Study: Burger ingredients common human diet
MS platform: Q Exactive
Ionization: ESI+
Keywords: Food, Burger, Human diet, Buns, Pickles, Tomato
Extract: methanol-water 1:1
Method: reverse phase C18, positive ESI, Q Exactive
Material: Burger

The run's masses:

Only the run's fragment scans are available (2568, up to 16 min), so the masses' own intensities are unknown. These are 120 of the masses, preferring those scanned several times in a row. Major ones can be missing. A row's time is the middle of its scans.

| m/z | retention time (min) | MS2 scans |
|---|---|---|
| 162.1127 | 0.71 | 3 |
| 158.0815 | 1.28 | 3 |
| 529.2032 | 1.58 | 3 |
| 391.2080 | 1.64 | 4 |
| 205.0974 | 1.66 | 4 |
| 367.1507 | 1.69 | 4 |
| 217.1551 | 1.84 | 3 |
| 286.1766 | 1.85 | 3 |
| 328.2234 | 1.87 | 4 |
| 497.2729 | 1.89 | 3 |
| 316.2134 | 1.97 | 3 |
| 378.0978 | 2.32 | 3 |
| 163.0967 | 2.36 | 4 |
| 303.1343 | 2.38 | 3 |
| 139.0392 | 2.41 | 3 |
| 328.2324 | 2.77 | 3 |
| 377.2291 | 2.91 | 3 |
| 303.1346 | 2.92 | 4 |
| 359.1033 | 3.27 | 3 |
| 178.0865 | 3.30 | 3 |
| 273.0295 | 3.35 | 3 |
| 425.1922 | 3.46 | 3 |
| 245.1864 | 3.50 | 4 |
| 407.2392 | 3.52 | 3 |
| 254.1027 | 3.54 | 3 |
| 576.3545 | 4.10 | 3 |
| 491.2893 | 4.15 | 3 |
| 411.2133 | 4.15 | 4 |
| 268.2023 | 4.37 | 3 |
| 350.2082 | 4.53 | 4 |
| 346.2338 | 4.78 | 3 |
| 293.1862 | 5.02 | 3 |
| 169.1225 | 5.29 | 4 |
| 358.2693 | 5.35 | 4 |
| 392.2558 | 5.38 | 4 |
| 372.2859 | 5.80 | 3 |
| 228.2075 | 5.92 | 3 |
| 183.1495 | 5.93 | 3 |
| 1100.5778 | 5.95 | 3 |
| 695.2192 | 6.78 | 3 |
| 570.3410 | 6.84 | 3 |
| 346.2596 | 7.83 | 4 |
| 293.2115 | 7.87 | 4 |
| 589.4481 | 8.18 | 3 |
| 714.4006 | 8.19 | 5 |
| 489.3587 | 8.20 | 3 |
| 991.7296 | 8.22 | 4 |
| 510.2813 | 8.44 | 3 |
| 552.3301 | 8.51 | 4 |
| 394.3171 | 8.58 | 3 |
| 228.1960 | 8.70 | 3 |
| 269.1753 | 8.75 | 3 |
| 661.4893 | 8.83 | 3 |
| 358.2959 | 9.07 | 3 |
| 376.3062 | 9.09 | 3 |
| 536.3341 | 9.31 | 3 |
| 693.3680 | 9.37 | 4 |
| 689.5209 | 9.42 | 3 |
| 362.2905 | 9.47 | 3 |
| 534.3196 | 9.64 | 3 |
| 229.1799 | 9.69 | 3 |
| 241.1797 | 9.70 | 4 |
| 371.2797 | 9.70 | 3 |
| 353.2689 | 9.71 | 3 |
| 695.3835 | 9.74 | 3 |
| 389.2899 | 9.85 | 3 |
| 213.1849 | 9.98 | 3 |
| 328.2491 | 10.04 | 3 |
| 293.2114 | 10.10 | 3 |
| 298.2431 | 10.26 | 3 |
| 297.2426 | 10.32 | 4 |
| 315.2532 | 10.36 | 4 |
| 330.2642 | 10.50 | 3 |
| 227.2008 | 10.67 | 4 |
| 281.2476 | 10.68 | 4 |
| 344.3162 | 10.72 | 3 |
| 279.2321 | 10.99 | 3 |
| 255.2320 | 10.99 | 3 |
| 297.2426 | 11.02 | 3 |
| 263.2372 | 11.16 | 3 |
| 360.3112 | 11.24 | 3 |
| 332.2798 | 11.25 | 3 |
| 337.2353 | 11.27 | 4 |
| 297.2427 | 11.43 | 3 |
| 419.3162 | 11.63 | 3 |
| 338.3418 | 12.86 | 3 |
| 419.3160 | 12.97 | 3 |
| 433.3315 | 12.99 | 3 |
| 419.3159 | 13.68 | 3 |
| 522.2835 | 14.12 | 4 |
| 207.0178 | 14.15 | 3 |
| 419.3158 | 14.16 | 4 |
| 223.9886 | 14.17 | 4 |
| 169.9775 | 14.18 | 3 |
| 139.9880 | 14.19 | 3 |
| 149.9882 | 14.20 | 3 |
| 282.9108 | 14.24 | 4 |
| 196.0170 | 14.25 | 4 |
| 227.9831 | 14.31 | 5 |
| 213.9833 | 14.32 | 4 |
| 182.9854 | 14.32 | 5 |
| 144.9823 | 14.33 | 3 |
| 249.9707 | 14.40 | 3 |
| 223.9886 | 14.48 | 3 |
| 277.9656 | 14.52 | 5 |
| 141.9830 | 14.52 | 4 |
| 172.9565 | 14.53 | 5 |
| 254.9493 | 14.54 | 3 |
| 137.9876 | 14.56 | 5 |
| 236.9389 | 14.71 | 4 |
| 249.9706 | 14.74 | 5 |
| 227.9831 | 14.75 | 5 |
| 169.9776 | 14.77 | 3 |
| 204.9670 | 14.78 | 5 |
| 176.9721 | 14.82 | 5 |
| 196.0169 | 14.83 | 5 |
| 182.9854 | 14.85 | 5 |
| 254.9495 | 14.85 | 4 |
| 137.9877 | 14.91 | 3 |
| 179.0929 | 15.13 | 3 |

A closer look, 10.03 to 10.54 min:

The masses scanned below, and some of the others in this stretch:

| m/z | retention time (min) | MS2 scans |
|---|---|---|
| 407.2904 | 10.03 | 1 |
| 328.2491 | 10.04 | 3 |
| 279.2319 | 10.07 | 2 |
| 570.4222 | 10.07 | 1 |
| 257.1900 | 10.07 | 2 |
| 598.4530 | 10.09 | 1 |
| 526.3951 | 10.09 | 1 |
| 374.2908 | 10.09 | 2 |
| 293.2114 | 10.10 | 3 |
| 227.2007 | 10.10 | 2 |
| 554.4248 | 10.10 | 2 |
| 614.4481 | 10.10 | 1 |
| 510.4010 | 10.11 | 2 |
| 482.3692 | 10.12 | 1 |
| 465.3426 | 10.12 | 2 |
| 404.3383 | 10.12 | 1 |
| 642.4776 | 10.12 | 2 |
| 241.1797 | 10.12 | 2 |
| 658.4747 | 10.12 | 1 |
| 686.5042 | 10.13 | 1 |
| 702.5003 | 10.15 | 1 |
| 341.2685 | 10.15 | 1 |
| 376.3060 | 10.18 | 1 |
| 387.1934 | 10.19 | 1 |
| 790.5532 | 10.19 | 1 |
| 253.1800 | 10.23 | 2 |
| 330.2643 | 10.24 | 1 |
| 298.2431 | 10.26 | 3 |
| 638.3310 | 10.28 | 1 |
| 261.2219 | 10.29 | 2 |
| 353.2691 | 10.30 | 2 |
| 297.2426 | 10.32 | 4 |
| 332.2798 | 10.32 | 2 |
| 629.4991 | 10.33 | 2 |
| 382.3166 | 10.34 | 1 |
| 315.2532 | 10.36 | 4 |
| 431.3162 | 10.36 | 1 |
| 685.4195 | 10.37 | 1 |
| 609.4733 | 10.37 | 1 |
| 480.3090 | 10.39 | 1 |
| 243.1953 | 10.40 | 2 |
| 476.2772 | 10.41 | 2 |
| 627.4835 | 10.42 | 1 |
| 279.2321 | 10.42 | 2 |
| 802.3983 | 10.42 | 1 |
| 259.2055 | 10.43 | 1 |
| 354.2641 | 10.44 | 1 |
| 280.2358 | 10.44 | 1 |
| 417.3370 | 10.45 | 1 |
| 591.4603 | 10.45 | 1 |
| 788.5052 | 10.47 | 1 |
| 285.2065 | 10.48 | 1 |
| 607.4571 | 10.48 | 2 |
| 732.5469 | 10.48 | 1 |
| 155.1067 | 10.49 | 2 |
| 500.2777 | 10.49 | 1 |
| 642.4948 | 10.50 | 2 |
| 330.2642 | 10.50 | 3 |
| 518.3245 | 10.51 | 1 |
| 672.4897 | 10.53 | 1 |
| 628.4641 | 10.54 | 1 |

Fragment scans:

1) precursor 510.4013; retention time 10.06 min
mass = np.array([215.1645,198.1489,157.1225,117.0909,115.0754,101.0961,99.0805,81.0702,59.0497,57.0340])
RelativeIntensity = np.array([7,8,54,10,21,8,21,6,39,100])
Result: C26H56NO8+; most likely C26H52O8 as [M+NH4]+. No structure assigned. Estimated probability 0.74. Class: Organooxygen compounds.
Annotated peaks:
  215.1645: C12H23O3+
  198.1489: C11H20NO2+
  157.1225: C9H17O2+
  117.0909: C6H13O2+
  115.0754: C6H11O2+
  101.0961: C6H13O+
  99.0805: C6H11O+
  81.0702: C6H9+
  59.0497: C3H7O+
  57.0340: C3H5O+
Structure candidates for C26H52O8 [M+NH4]+, most likely first:
  C=CCOCC(C)OCC(C)OCC(C)OCC(C)OCC(C)OCC(C)OCC(C)OCC (in silico) (8%)
  C=CCOC(C)COC(C)COC(C)COC(C)COC(C)COC(C)COC(C)COCC (in silico) (4%)
  other (88%)

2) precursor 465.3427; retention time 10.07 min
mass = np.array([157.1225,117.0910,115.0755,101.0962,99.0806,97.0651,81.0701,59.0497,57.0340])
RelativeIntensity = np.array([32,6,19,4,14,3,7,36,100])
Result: Ion formula C24H49O8+; adduct and structure open. Estimated probability 0.99. Class: Organooxygen compounds.
Annotated peaks:
  157.1225: C9H17O2+
  117.0910: C6H13O2+
  115.0755: C6H11O2+
  101.0962: C6H13O+
  99.0806: C6H11O+
  81.0701: C6H9+
  59.0497: C3H7O+
  57.0340: C3H5O+

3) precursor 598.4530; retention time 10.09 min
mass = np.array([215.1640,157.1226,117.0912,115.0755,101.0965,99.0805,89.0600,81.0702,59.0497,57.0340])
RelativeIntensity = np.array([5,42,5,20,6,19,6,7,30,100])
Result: C30H64NO10+; most likely C30H60O10 as [M+NH4]+. No structure assigned. Estimated probability 0.95. Class: Organooxygen compounds.
Annotated peaks:
  215.1640: C12H23O3+
  157.1226: C9H17O2+
  117.0912: C6H13O2+
  115.0755: C6H11O2+
  101.0965: C6H13O+
  99.0805: C6H11O+
  89.0600: C4H9O2+
  81.0702: C6H9+
  59.0497: C3H7O+
  57.0340: C3H5O+
Structure candidates for C30H60O10 [M+NH4]+, most likely first:
  C=CCOCC(C)OCC(C)OCC(C)OCC(C)OCC(C)OCC(C)OCC(C)OCC(C)OCC(C)O (in silico) (18%)
  C=CCOC(C)COC(C)COC(C)COC(C)COC(C)COC(C)COC(C)COC(C)COC(C)CO (in silico) (5%)
  other (77%)

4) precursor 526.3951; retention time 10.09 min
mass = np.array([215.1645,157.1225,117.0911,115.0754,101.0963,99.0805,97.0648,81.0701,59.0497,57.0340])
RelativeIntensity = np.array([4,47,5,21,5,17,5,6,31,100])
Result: C26H56NO9+; most likely C26H52O9 as [M+NH4]+. No structure assigned. Estimated probability 0.91. Class: Organooxygen compounds.
Annotated peaks:
  215.1645: C12H23O3+
  157.1225: C9H17O2+
  117.0911: C6H13O2+
  115.0754: C6H11O2+
  101.0963: C6H13O+
  99.0805: C6H11O+
  97.0648: C6H9O+
  81.0701: C6H9+
  59.0497: C3H7O+
  57.0340: C3H5O+

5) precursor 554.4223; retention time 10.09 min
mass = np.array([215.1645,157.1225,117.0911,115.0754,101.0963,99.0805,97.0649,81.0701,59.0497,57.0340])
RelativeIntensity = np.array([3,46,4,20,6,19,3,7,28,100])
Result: Fragments with one fitting formula: 157.1225 C9H17O2+, 115.0754 C6H11O2+, 101.0963 C6H13O+, 99.0805 C6H11O+, 81.0701 C6H9+, 59.0497 C3H7O+, 57.0340 C3H5O+. Ranked ion formulas (unconfirmed): C35H56NO4+ 0.42.

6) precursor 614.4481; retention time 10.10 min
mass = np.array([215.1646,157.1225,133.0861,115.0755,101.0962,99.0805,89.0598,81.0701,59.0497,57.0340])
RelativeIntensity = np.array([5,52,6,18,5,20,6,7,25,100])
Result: C30H64NO11+; most likely C30H60O11 as [M+NH4]+. No structure assigned. Estimated probability 0.96.
Annotated peaks:
  215.1646: C12H23O3+
  157.1225: C9H17O2+
  133.0861: C6H13O3+
  115.0755: C6H11O2+
  101.0962: C6H13O+
  99.0805: C6H11O+
  89.0598: C4H9O2+
  81.0701: C6H9+
  59.0497: C3H7O+
  57.0340: C3H5O+
Structure candidates for C30H60O11 [M+NH4]+, most likely first:
  C=CCOCC(C)OCC(C)OCC(C)OCC(C)OCC(C)OCC(C)OCC(C)OCCOCCOCCO (in silico) (7%)
  CC(O)COC(C)COC(C)COC(C)COC(C)COC(C)COC(C)COC(C)COC(C)COCC1CO1 (in silico) (3%)
  other (90%)

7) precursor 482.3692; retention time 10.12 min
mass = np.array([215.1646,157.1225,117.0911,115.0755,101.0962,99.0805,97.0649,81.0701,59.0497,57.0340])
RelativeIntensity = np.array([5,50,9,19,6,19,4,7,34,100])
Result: C24H52NO8+; most likely C24H48O8 as [M+NH4]+. No structure assigned. Estimated probability 0.88.
Annotated peaks:
  215.1646: C12H23O3+
  157.1225: C9H17O2+
  117.0911: C6H13O2+
  115.0755: C6H11O2+
  101.0962: C6H13O+
  99.0805: C6H11O+
  97.0649: C6H9O+
  81.0701: C6H9+
  59.0497: C3H7O+
  57.0340: C3H5O+
Structure candidates for C24H48O8 [M+NH4]+, most likely first:
  C=CCOCC(C)OCC(C)OCC(C)OCC(C)OCC(C)OCC(C)OCC(C)O (in silico) (22%)
  other (78%)

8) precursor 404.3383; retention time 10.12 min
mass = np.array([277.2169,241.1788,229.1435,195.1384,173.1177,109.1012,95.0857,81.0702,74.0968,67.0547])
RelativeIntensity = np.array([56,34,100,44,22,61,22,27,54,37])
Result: Fragments with one fitting formula: 173.1177 C9H17O3+, 109.1012 C8H13+, 95.0857 C7H11+, 81.0702 C6H9+, 74.0968 C4H12N+, 67.0547 C5H7+. Ranked ion formulas (unconfirmed): C22H46NO5+ 0.25.

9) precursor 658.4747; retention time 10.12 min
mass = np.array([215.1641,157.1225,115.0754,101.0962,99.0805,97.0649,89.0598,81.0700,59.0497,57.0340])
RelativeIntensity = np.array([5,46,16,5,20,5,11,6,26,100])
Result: C32H68NO12+; most likely C32H64O12 as [M+NH4]+. No structure assigned. Estimated probability 0.85. Class: Organooxygen compounds.
Annotated peaks:
  215.1641: C12H23O3+
  157.1225: C9H17O2+
  115.0754: C6H11O2+
  101.0962: C6H13O+
  99.0805: C6H11O+
  97.0649: C6H9O+
  89.0598: C4H9O2+
  81.0700: C6H9+
  59.0497: C3H7O+
  57.0340: C3H5O+

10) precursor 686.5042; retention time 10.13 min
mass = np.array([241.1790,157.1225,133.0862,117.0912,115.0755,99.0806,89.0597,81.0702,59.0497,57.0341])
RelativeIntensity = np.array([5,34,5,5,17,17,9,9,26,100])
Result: C34H72NO12+; most likely C34H68O12 as [M+NH4]+. No structure assigned. Estimated probability 0.85.
Annotated peaks:
  157.1225: C9H17O2+
  133.0862: C6H13O3+
  117.0912: C6H13O2+
  115.0755: C6H11O2+
  99.0806: C6H11O+
  89.0597: C4H9O2+
  81.0702: C6H9+
  59.0497: C3H7O+
  57.0341: C3H5O+

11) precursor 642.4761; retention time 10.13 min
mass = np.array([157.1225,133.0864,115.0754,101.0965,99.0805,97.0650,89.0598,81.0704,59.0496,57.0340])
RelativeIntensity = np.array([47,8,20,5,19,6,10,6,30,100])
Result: C32H68NO11+; most likely C32H64O11 as [M+NH4]+. No structure assigned. Estimated probability 0.80. Class: Organooxygen compounds.
Annotated peaks:
  157.1225: C9H17O2+
  133.0864: C6H13O3+
  115.0754: C6H11O2+
  101.0965: C6H13O+
  99.0805: C6H11O+
  97.0650: C6H9O+
  89.0598: C4H9O2+
  81.0704: C6H9+
  59.0496: C3H7O+
  57.0340: C3H5O+
Structure candidates for C32H64O11 [M+NH4]+, most likely first:
  C=COC(C)COC(C)COC(C)COC(C)COC(C)COC(C)COC(C)COC(C)COC(C)COC(C)CO (15%)
  C=CCOC(C)COC(C)COC(C)COC(C)COC(C)COC(C)COC(C)COC(C)COC(C)COCCO (in silico) (5%)
  C=COCC(C)OCC(C)OCC(C)OCC(C)OCC(C)OCC(C)OCC(C)OCC(C)OCC(C)OCC(C)O (in silico) (4%)
  other (76%)

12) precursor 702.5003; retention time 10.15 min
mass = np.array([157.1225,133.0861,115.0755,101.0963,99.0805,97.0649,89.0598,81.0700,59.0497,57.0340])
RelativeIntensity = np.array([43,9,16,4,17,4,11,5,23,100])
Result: C34H72NO13+; most likely C34H68O13 as [M+NH4]+. No structure assigned. Estimated probability 0.95.
Annotated peaks:
  157.1225: C9H17O2+
  133.0861: C6H13O3+
  115.0755: C6H11O2+
  99.0805: C6H11O+
  89.0598: C4H9O2+
  81.0700: C6H9+
  59.0497: C3H7O+
  57.0340: C3H5O+

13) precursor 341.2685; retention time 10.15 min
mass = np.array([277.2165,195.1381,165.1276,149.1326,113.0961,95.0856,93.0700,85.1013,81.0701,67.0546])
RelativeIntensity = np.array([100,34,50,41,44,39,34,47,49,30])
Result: C20H37O4+; most likely C20H36O4 as [M+H]+. No structure assigned. Estimated probability 0.79.
Annotated peaks:
  277.2165: C18H29O2+
  195.1381: C12H19O2+
  165.1276: C11H17O+
  149.1326: C11H17+
  113.0961: C7H13O+
  95.0856: C7H11+
  93.0700: C7H9+
  85.1013: C6H13+
  81.0701: C6H9+
  67.0546: C5H7+

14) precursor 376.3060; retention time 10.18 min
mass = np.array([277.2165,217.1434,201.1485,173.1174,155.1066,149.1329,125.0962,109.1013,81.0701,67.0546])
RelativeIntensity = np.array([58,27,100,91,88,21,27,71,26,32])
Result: C20H42NO5+; most likely C20H38O5 as [M+NH4]+. No structure assigned. Estimated probability 0.90.
Annotated peaks:
  277.2165: C18H29O2+
  217.1434: C11H21O4+
  201.1485: C11H21O3+
  173.1174: C9H17O3+
  155.1066: C9H15O2+
  149.1329: C11H17+
  125.0962: C8H13O+
  109.1013: C8H13+
  81.0701: C6H9+
  67.0546: C5H7+

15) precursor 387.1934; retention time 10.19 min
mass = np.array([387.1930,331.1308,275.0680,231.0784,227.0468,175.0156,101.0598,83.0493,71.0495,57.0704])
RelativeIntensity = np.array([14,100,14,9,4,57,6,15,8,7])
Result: Ion formula probably C21H27N2O5+.

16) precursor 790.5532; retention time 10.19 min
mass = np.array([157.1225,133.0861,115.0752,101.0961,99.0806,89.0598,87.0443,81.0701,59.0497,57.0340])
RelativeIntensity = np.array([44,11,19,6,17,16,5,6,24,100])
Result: C38H80NO15+; most likely C38H76O15 as [M+NH4]+. No structure assigned. Estimated probability 0.82.
Annotated peaks:
  157.1225: C9H17O2+
  133.0861: C6H13O3+
  115.0752: C6H11O2+
  101.0961: C6H13O+
  99.0806: C6H11O+
  89.0598: C4H9O2+
  87.0443: C4H7O2+
  81.0701: C6H9+
  59.0497: C3H7O+
  57.0340: C3H5O+

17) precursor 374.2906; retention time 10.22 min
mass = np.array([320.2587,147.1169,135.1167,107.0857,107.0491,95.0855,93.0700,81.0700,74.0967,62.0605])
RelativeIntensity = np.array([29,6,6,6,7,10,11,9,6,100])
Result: C20H40NO5+; most likely C20H39NO5 as [M+H]+. No structure assigned. Estimated probability 0.80. Class: Organonitrogen compounds.
Annotated peaks:
  320.2587: C20H34NO2+ loss of 3 H2O
  147.1169: C11H15+
  135.1167: C10H15+
  107.0857: C8H11+
  107.0491: C7H7O+
  95.0855: C7H11+
  93.0700: C7H9+
  81.0700: C6H9+
  74.0967: C4H12N+
  62.0605: C2H8NO+

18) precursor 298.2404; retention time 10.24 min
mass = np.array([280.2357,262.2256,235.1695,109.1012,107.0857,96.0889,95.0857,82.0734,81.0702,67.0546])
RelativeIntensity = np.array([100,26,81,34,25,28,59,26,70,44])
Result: Fragments with one fitting formula: 95.0857 C7H11+, 81.0702 C6H9+, 67.0546 C5H7+.

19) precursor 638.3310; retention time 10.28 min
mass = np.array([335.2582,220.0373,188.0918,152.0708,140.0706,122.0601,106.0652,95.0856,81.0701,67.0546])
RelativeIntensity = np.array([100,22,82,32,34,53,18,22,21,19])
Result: Tentatively Hexosyl LPE 18:3, CCC=CCC=CCC=CCCCCCCCC(=O)OC(CO)COP(=O)(O)OCCNC1OC(CO)C(O)C(O)C1O or a related isomer (C29H52NO12P, [M+H]+). Estimated probability 0.58. Class: Glycerophospholipids.
Annotated peaks:
  335.2582: C21H35O3+
  220.0373: C7H11NO5P+
  188.0918: C8H14NO4+
  152.0708: C8H10NO2+
  140.0706: C7H10NO2+
  122.0601: C7H8NO+
  106.0652: C7H8N+
  95.0856: C7H11+
  81.0701: C6H9+
  67.0546: C5H7+

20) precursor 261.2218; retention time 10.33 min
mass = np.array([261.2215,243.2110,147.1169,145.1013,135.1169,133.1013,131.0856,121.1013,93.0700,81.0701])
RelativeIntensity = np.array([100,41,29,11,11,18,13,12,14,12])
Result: Ion formula C18H29O+; adduct and structure open. Estimated probability 1.00. Class: Fatty Acyls.
Annotated peaks:
  261.2215: C18H29O+ (precursor)
  243.2110: C18H27+ loss of H2O
  147.1169: C11H15+
  145.1013: C11H13+
  135.1169: C10H15+
  133.1013: C10H13+
  131.0856: C10H11+
  121.1013: C9H13+
  93.0700: C7H9+
  81.0701: C6H9+

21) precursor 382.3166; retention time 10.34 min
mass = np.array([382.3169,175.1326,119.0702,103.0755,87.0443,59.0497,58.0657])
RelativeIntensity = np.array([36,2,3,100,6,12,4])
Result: Ion formula probably C19H44NO6+. Estimated probability 0.59.
Annotated peaks:
  382.3169: C19H44NO6+ (precursor)
  103.0755: C5H11O2+
  87.0443: C4H7O2+
  59.0497: C3H7O+
Structure candidates for C19H40O6 [M+NH4]+, most likely first:
  CCCCCCCCOCCOCCOCCOCCOCCOC (40%)
  other (60%)

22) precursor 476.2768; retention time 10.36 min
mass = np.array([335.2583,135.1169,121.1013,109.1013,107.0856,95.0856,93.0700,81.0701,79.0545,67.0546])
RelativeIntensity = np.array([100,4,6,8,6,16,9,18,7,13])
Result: Level 3: LPE 18:3 | C23H42NO7P | [M+H]+. The chain is known only by its carbons and double bonds.
Annotated peaks:
  335.2583: C21H35O3+
  135.1169: C10H15+
  121.1013: C9H13+
  109.1013: C8H13+
  107.0856: C8H11+
  95.0856: C7H11+
  93.0700: C7H9+
  81.0701: C6H9+
  79.0545: C6H7+
  67.0546: C5H7+

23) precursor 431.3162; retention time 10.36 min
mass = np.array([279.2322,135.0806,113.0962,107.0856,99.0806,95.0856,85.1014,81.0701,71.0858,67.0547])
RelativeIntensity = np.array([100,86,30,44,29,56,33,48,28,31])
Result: Ion formula C27H43O4+; adduct and structure open. Estimated probability 0.99.
Annotated peaks:
  279.2322: C18H31O2+
  135.0806: C9H11O+
  113.0962: C7H13O+
  107.0856: C8H11+
  99.0806: C6H11O+
  95.0856: C7H11+
  85.1014: C6H13+
  81.0701: C6H9+
  71.0858: C5H11+
  67.0547: C5H7+

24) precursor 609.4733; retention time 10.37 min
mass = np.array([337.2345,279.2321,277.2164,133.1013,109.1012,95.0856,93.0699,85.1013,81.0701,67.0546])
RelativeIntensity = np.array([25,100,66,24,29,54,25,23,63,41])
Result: Ranked ion formulas (unconfirmed): C36H65O7+ 0.88. The first would be C36H64O7 as [M+H]+. If C36H65O7+: fragment formulas: 279.2321 C18H31O2+, 277.2164 C18H29O2+, 133.1013 C10H13+, 109.1012 C8H13+, 95.0856 C7H11+, 93.0699 C7H9+, 85.1013 C6H13+, 81.0701 C6H9+, 67.0546 C5H7+. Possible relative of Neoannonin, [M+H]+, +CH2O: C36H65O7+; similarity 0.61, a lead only.

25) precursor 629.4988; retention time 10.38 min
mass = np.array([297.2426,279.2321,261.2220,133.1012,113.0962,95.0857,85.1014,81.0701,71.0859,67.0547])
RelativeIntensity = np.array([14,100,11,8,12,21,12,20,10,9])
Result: Ion formula C36H69O8+; adduct and structure open. Estimated probability 0.96.
Annotated peaks:
  297.2426: C18H33O3+
  279.2321: C18H31O2+
  261.2220: C18H29O+
  133.1012: C10H13+
  113.0962: C7H13O+
  95.0857: C7H11+
  85.1014: C6H13+
  81.0701: C6H9+
  71.0859: C5H11+
  67.0547: C5H7+

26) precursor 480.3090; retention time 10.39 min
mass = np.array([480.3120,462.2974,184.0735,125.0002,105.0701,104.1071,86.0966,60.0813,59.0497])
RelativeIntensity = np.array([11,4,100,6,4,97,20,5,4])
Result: LPC 15:1, C23H46NO7P, [M+H]+; lysophosphatidylcholine by its class-specific fragments. The chain is known only by its carbons and double bonds.
Annotated peaks:
  480.3120: C23H47NO7P+ (precursor)
  462.2974: C23H45NO6P+ loss of H2O
  184.0735: C5H15NO4P+
  125.0002: C2H6O4P+
  104.1071: C5H14NO+
  86.0966: C5H12N+
  60.0813: C3H10N+

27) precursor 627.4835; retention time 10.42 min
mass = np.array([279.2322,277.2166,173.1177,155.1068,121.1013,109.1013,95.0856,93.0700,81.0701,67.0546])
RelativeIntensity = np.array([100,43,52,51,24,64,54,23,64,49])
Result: Ranked ion formulas (unconfirmed): C36H67O8+ 0.85. The first would be C36H66O8 as [M+H]+. If C36H67O8+: assigned product ions: 279.2322 C18H31O2+, 277.2166 C18H29O2+, 173.1177 C9H17O3+, 155.1068 C9H15O2+, 121.1013 C9H13+, 109.1013 C8H13+, 95.0856 C7H11+, 93.0700 C7H9+, 81.0701 C6H9+, 67.0546 C5H7+.

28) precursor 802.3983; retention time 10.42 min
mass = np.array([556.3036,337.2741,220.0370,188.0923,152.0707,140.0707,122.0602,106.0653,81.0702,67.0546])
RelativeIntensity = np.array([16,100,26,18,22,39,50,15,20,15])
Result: Fragments with one fitting formula: 152.0707 C8H10NO2+, 140.0707 C7H10NO2+, 122.0602 C7H8NO+, 106.0653 C7H8N+, 81.0702 C6H9+, 67.0546 C5H7+.

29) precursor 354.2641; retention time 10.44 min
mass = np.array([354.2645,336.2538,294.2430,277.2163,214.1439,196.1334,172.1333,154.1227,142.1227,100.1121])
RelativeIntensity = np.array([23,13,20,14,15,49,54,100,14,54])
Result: Ion formula C20H36NO4+; adduct and structure open. Estimated probability 0.98.
Annotated peaks:
  354.2645: C20H36NO4+ (precursor)
  336.2538: C20H34NO3+ loss of H2O
  294.2430: C18H32NO2+ loss of C2H4O2
  277.2163: C18H29O2+ loss of C2H7NO2
  214.1439: C11H20NO3+
  196.1334: C11H18NO2+
  172.1333: C9H18NO2+
  154.1227: C9H16NO+
  142.1227: C8H16NO+
  100.1121: C6H14N+

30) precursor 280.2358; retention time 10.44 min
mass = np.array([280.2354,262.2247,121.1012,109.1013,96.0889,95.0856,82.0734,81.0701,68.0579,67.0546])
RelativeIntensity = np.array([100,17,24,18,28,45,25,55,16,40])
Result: Ion formula C18H31O2+; adduct and structure open. Estimated probability 0.98. Class: Fatty Acyls. What was isolated is the M+1 isotope of that ion.

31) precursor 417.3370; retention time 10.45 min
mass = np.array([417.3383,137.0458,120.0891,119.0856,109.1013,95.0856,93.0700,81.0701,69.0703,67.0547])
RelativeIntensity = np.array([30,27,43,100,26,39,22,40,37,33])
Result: Ion formula C27H45O3+; adduct and structure open. Estimated probability 1.00.
Annotated peaks:
  417.3383: C27H45O3+ (precursor)
  119.0856: C9H11+
  109.1013: C8H13+
  95.0856: C7H11+
  93.0700: C7H9+
  81.0701: C6H9+
  69.0703: C5H9+
  67.0547: C5H7+
Structure candidates, most likely first:
  Calcitriol, C=C1C(=CC=C2CCCC3(C)C2CCC3C(C)CCCC(C)(C)O)CC(O)CC1O as [M+H]+ (18%)
  3-[(6Z,9Z,12Z)-octadeca-6,9,12-trienoyl]oxynonanoic acid, CCCCCC=CCC=CCC=CCCCCC(=O)OC(CCCCCC)CC(=O)O as [M+H-H2O]+ (5%)
  Secalciferol, C=C1CCC(O)CC1=CC=C1CCCC2(C)C1CCC2C(C)CCC(O)C(C)(C)O as [M+H]+ (4%)
  CCC=CCC=CCC=CCCCCCC(=O)OC(CCCC)CCCCCC(=O)O as [M+H-H2O]+ (3%)
  other (70%)

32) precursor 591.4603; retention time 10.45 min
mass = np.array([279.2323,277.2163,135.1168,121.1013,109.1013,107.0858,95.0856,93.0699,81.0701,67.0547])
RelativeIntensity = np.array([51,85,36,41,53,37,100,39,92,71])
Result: Ion formula C36H63O6+; adduct and structure open. Estimated probability 0.99.
Annotated peaks:
  279.2323: C18H31O2+
  277.2163: C18H29O2+
  135.1168: C10H15+
  121.1013: C9H13+
  109.1013: C8H13+
  107.0858: C8H11+
  95.0856: C7H11+
  93.0699: C7H9+
  81.0701: C6H9+
  67.0547: C5H7+

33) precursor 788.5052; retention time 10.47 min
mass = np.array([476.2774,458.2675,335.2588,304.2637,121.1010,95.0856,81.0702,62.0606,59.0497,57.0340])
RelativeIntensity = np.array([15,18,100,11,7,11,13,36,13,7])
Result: Fragments with one fitting formula: 121.1010 C9H13+, 95.0856 C7H11+, 81.0702 C6H9+, 62.0606 C2H8NO+, 59.0497 C3H7O+, 57.0340 C3H5O+.

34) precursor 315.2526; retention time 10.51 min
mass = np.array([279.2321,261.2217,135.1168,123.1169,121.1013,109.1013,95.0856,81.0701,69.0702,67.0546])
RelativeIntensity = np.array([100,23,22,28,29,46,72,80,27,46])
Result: C18H35O4+; most likely C18H34O4 as [M+H]+. No structure assigned. Estimated probability 0.93. Class: Fatty Acyls.
Annotated peaks:
  279.2321: C18H31O2+ loss of 2 H2O
  261.2217: C18H29O+ loss of 3 H2O
  135.1168: C10H15+
  123.1169: C9H15+
  121.1013: C9H13+
  109.1013: C8H13+
  95.0856: C7H11+
  81.0701: C6H9+
  69.0702: C5H9+
  67.0546: C5H7+

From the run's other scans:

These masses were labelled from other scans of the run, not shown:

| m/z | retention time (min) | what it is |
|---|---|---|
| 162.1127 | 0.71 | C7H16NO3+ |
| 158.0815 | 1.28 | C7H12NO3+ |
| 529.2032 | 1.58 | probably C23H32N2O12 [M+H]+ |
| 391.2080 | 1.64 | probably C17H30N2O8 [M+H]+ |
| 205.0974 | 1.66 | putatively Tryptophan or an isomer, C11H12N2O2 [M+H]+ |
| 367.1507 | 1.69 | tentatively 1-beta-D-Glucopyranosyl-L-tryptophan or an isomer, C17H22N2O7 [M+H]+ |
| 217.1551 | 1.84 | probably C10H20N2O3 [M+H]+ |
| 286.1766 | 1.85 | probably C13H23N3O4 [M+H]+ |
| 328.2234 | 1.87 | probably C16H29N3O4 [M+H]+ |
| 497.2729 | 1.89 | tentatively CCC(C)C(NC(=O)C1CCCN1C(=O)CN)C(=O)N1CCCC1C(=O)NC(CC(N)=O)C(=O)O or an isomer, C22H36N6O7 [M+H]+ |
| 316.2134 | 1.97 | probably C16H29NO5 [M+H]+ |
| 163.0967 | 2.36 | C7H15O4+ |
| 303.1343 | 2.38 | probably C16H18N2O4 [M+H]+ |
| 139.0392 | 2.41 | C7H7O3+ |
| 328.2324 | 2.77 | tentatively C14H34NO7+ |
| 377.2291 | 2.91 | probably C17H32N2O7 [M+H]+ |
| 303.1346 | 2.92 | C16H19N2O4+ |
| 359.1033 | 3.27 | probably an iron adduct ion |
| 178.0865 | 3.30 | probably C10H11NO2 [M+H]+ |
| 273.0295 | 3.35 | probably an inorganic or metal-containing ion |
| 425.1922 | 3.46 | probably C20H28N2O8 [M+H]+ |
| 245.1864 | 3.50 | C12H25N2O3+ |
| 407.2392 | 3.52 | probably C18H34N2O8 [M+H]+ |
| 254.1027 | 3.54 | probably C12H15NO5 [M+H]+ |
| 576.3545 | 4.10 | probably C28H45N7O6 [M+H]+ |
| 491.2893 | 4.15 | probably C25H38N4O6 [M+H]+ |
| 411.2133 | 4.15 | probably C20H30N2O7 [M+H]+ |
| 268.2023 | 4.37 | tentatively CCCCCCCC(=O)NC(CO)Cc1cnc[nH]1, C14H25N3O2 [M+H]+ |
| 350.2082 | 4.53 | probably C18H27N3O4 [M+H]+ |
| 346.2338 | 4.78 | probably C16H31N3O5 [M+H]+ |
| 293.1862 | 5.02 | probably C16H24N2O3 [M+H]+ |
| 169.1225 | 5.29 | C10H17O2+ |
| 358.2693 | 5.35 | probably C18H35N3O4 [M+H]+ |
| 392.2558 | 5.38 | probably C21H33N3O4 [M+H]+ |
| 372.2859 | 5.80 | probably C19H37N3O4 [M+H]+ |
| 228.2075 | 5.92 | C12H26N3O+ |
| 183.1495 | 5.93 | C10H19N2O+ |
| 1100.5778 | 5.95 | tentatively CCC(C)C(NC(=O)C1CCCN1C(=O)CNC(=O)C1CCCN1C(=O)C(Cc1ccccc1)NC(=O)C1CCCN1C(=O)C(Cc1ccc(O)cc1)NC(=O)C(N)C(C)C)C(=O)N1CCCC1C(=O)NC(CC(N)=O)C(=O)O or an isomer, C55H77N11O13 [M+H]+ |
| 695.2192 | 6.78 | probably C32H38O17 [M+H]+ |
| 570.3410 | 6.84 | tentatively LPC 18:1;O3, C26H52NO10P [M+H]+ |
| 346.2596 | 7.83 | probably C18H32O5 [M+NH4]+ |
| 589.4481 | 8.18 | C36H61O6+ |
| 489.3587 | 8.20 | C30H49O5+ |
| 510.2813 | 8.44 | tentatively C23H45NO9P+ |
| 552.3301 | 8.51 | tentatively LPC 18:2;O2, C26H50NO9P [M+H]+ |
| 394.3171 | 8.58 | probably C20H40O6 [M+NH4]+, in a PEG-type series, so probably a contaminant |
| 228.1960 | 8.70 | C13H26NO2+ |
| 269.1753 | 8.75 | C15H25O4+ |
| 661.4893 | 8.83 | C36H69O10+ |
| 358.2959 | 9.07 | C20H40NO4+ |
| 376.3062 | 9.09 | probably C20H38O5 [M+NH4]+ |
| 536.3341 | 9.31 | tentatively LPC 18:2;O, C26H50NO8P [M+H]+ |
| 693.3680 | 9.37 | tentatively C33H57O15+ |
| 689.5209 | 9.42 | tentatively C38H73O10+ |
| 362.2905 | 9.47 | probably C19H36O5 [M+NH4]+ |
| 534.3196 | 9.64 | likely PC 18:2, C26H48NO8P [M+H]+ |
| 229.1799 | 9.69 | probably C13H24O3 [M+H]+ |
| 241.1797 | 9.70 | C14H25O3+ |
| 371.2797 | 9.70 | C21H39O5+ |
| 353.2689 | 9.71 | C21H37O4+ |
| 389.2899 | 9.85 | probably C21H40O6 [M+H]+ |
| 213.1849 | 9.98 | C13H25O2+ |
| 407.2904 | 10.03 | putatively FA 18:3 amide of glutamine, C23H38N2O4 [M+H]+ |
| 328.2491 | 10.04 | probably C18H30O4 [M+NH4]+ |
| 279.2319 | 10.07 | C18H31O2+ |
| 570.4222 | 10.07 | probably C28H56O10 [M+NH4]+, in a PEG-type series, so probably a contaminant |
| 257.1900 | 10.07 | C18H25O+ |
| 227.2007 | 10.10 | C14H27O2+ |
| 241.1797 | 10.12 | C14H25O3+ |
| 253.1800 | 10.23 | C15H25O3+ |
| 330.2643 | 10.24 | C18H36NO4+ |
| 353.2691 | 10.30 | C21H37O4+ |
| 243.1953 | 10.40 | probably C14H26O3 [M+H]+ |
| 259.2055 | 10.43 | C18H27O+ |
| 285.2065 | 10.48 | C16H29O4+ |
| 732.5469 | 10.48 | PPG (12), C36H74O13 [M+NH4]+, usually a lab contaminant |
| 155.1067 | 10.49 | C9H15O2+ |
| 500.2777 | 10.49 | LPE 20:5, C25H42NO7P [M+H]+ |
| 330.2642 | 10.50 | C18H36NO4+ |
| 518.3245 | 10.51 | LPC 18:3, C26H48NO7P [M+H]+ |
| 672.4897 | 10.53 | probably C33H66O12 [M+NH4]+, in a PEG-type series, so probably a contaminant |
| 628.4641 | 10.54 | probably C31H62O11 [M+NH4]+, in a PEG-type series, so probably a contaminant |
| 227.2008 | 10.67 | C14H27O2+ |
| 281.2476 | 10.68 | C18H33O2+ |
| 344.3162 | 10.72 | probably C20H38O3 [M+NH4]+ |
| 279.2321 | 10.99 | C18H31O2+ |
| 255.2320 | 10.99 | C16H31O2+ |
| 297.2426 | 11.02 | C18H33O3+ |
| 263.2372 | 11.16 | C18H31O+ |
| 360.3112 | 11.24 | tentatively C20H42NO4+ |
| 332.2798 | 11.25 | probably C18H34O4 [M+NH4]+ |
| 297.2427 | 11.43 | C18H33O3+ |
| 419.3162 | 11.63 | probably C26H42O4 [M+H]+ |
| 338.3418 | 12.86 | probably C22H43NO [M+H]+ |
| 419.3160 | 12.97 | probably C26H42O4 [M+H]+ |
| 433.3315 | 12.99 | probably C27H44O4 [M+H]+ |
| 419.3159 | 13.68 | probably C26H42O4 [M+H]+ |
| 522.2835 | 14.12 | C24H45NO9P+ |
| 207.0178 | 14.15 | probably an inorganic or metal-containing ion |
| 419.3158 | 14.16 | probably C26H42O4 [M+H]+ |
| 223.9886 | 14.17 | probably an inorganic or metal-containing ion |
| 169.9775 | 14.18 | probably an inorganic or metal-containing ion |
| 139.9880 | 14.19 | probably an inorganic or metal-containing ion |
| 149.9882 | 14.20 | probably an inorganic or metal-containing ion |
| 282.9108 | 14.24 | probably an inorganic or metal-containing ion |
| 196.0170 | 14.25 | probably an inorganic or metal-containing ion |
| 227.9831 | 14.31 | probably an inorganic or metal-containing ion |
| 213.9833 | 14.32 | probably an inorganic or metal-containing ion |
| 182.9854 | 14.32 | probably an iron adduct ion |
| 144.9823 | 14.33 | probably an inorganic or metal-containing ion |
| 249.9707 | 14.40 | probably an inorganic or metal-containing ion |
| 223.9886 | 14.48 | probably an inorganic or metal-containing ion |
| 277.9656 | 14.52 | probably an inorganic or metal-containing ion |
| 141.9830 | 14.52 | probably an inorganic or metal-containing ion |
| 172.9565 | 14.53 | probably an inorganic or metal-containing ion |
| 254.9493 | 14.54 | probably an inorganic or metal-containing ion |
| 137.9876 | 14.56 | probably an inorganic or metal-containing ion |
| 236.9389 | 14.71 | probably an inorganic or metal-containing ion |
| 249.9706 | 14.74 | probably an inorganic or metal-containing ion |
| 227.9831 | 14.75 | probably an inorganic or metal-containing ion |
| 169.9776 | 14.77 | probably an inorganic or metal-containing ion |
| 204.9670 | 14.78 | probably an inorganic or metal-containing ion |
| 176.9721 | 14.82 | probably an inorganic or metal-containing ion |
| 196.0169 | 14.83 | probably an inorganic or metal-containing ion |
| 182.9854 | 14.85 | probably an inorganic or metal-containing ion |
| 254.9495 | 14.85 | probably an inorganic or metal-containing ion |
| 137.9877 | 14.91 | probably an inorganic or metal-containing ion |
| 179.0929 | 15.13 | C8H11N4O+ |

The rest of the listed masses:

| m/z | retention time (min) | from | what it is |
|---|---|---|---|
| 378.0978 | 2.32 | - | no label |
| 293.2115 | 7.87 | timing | probably [M+H-2H2O]+ of the molecule that gives 346.2596 (C18H32O5) |
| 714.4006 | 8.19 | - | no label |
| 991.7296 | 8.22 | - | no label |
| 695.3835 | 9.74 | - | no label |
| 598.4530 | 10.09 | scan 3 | probably C30H60O10 [M+NH4]+ |
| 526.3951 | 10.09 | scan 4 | probably C26H52O9 [M+NH4]+, in a PEG-type series, so probably a contaminant |
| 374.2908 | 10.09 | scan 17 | probably C20H39NO5 [M+H]+ |
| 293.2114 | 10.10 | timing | probably [M+H-H2O]+ of the molecule that gives 328.2491 (C18H30O4) |
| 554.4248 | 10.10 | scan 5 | no label |
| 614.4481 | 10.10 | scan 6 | probably C30H60O11 [M+NH4]+, in a PEG-type series, so probably a contaminant |
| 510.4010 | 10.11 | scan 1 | probably C26H52O8 [M+NH4]+ |
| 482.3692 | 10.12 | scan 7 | probably C24H48O8 [M+NH4]+, in a PEG-type series, so probably a contaminant |
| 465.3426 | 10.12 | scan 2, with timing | probably [M+H]+ of the molecule that gives 482.3692 (C24H48O8), in a PEG-type series, so probably a contaminant |
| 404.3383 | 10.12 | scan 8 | no label |
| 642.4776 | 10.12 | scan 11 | probably C32H64O11 [M+NH4]+ |
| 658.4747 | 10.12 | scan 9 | probably C32H64O12 [M+NH4]+, in a PEG-type series, so probably a contaminant |
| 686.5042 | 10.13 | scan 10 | probably C34H68O12 [M+NH4]+ |
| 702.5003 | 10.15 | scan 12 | probably C34H68O13 [M+NH4]+, in a PEG-type series, so probably a contaminant |
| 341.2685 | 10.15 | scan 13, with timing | probably [M+H-H2O]+ of the molecule that gives 376.3060 (C20H38O5) |
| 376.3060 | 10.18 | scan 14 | probably C20H38O5 [M+NH4]+ |
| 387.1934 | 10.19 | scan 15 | tentatively C21H27N2O5+ |
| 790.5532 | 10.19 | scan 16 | probably C38H76O15 [M+NH4]+ |
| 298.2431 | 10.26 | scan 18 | no label |
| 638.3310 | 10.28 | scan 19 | tentatively Hexosyl LPE 18:3 or an isomer, C29H52NO12P [M+H]+ |
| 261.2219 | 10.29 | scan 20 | C18H29O+ |
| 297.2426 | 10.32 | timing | probably [M+H-H2O]+ of the molecule that gives 315.2532 (C18H34O4) |
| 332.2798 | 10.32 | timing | probably [M+NH4]+ of the molecule that gives 315.2532 (C18H34O4) |
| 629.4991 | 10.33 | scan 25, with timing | probably [2M+H]+ of the molecule that gives 315.2532 (C18H34O4) |
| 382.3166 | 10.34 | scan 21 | tentatively C19H44NO6+ |
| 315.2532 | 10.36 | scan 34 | probably C18H34O4 [M+H]+ |
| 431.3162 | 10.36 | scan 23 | C27H43O4+ |
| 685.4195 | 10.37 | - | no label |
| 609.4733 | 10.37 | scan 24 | no label |
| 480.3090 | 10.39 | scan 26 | LPC 15:1, C23H46NO7P [M+H]+ |
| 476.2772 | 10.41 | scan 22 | LPE 18:3, C23H42NO7P [M+H]+ |
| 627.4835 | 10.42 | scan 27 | no label |
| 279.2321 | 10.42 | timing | probably [M+H-2H2O]+ of the molecule that gives 315.2532 (C18H34O4) |
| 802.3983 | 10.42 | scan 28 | no label |
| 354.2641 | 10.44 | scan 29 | C20H36NO4+ |
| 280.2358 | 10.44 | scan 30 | perhaps an isotope peak of C18H31O2+ |
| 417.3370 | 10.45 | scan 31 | C27H45O3+ |
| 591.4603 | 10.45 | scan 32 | C36H63O6+ |
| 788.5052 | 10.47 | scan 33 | no label |
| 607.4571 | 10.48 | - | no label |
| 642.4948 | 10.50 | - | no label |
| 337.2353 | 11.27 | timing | probably [M+Na]+ of the molecule that gives 332.2798 (C18H34O4) |

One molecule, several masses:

- At 7.83 min, 2 masses probably come from one molecule, C18H32O5: 346.2596 [M+NH4]+ and 293.2115 [M+H-2H2O]+.
- At 10.04 min, 2 masses probably come from one molecule, C18H30O4: 328.2491 [M+NH4]+ and 293.2114 [M+H-H2O]+.
- At 10.12 min, 2 masses probably come from one molecule, C24H48O8, in a PEG-type series, so probably a contaminant: 482.3692 [M+NH4]+ and 465.3426 [M+H]+.
- At 10.18 min, 2 masses probably come from one molecule, C20H38O5: 376.3060 [M+NH4]+ and 341.2685 [M+H-H2O]+.
- At 10.36 min, 5 masses probably come from one molecule, C18H34O4: 315.2532 [M+H]+, 332.2798 [M+NH4]+, 297.2426 [M+H-H2O]+, 279.2321 [M+H-2H2O]+ and 629.4991 [2M+H]+.
- At 11.25 min, 2 masses probably come from one molecule, C18H34O4: 332.2798 [M+NH4]+ and 337.2353 [M+Na]+.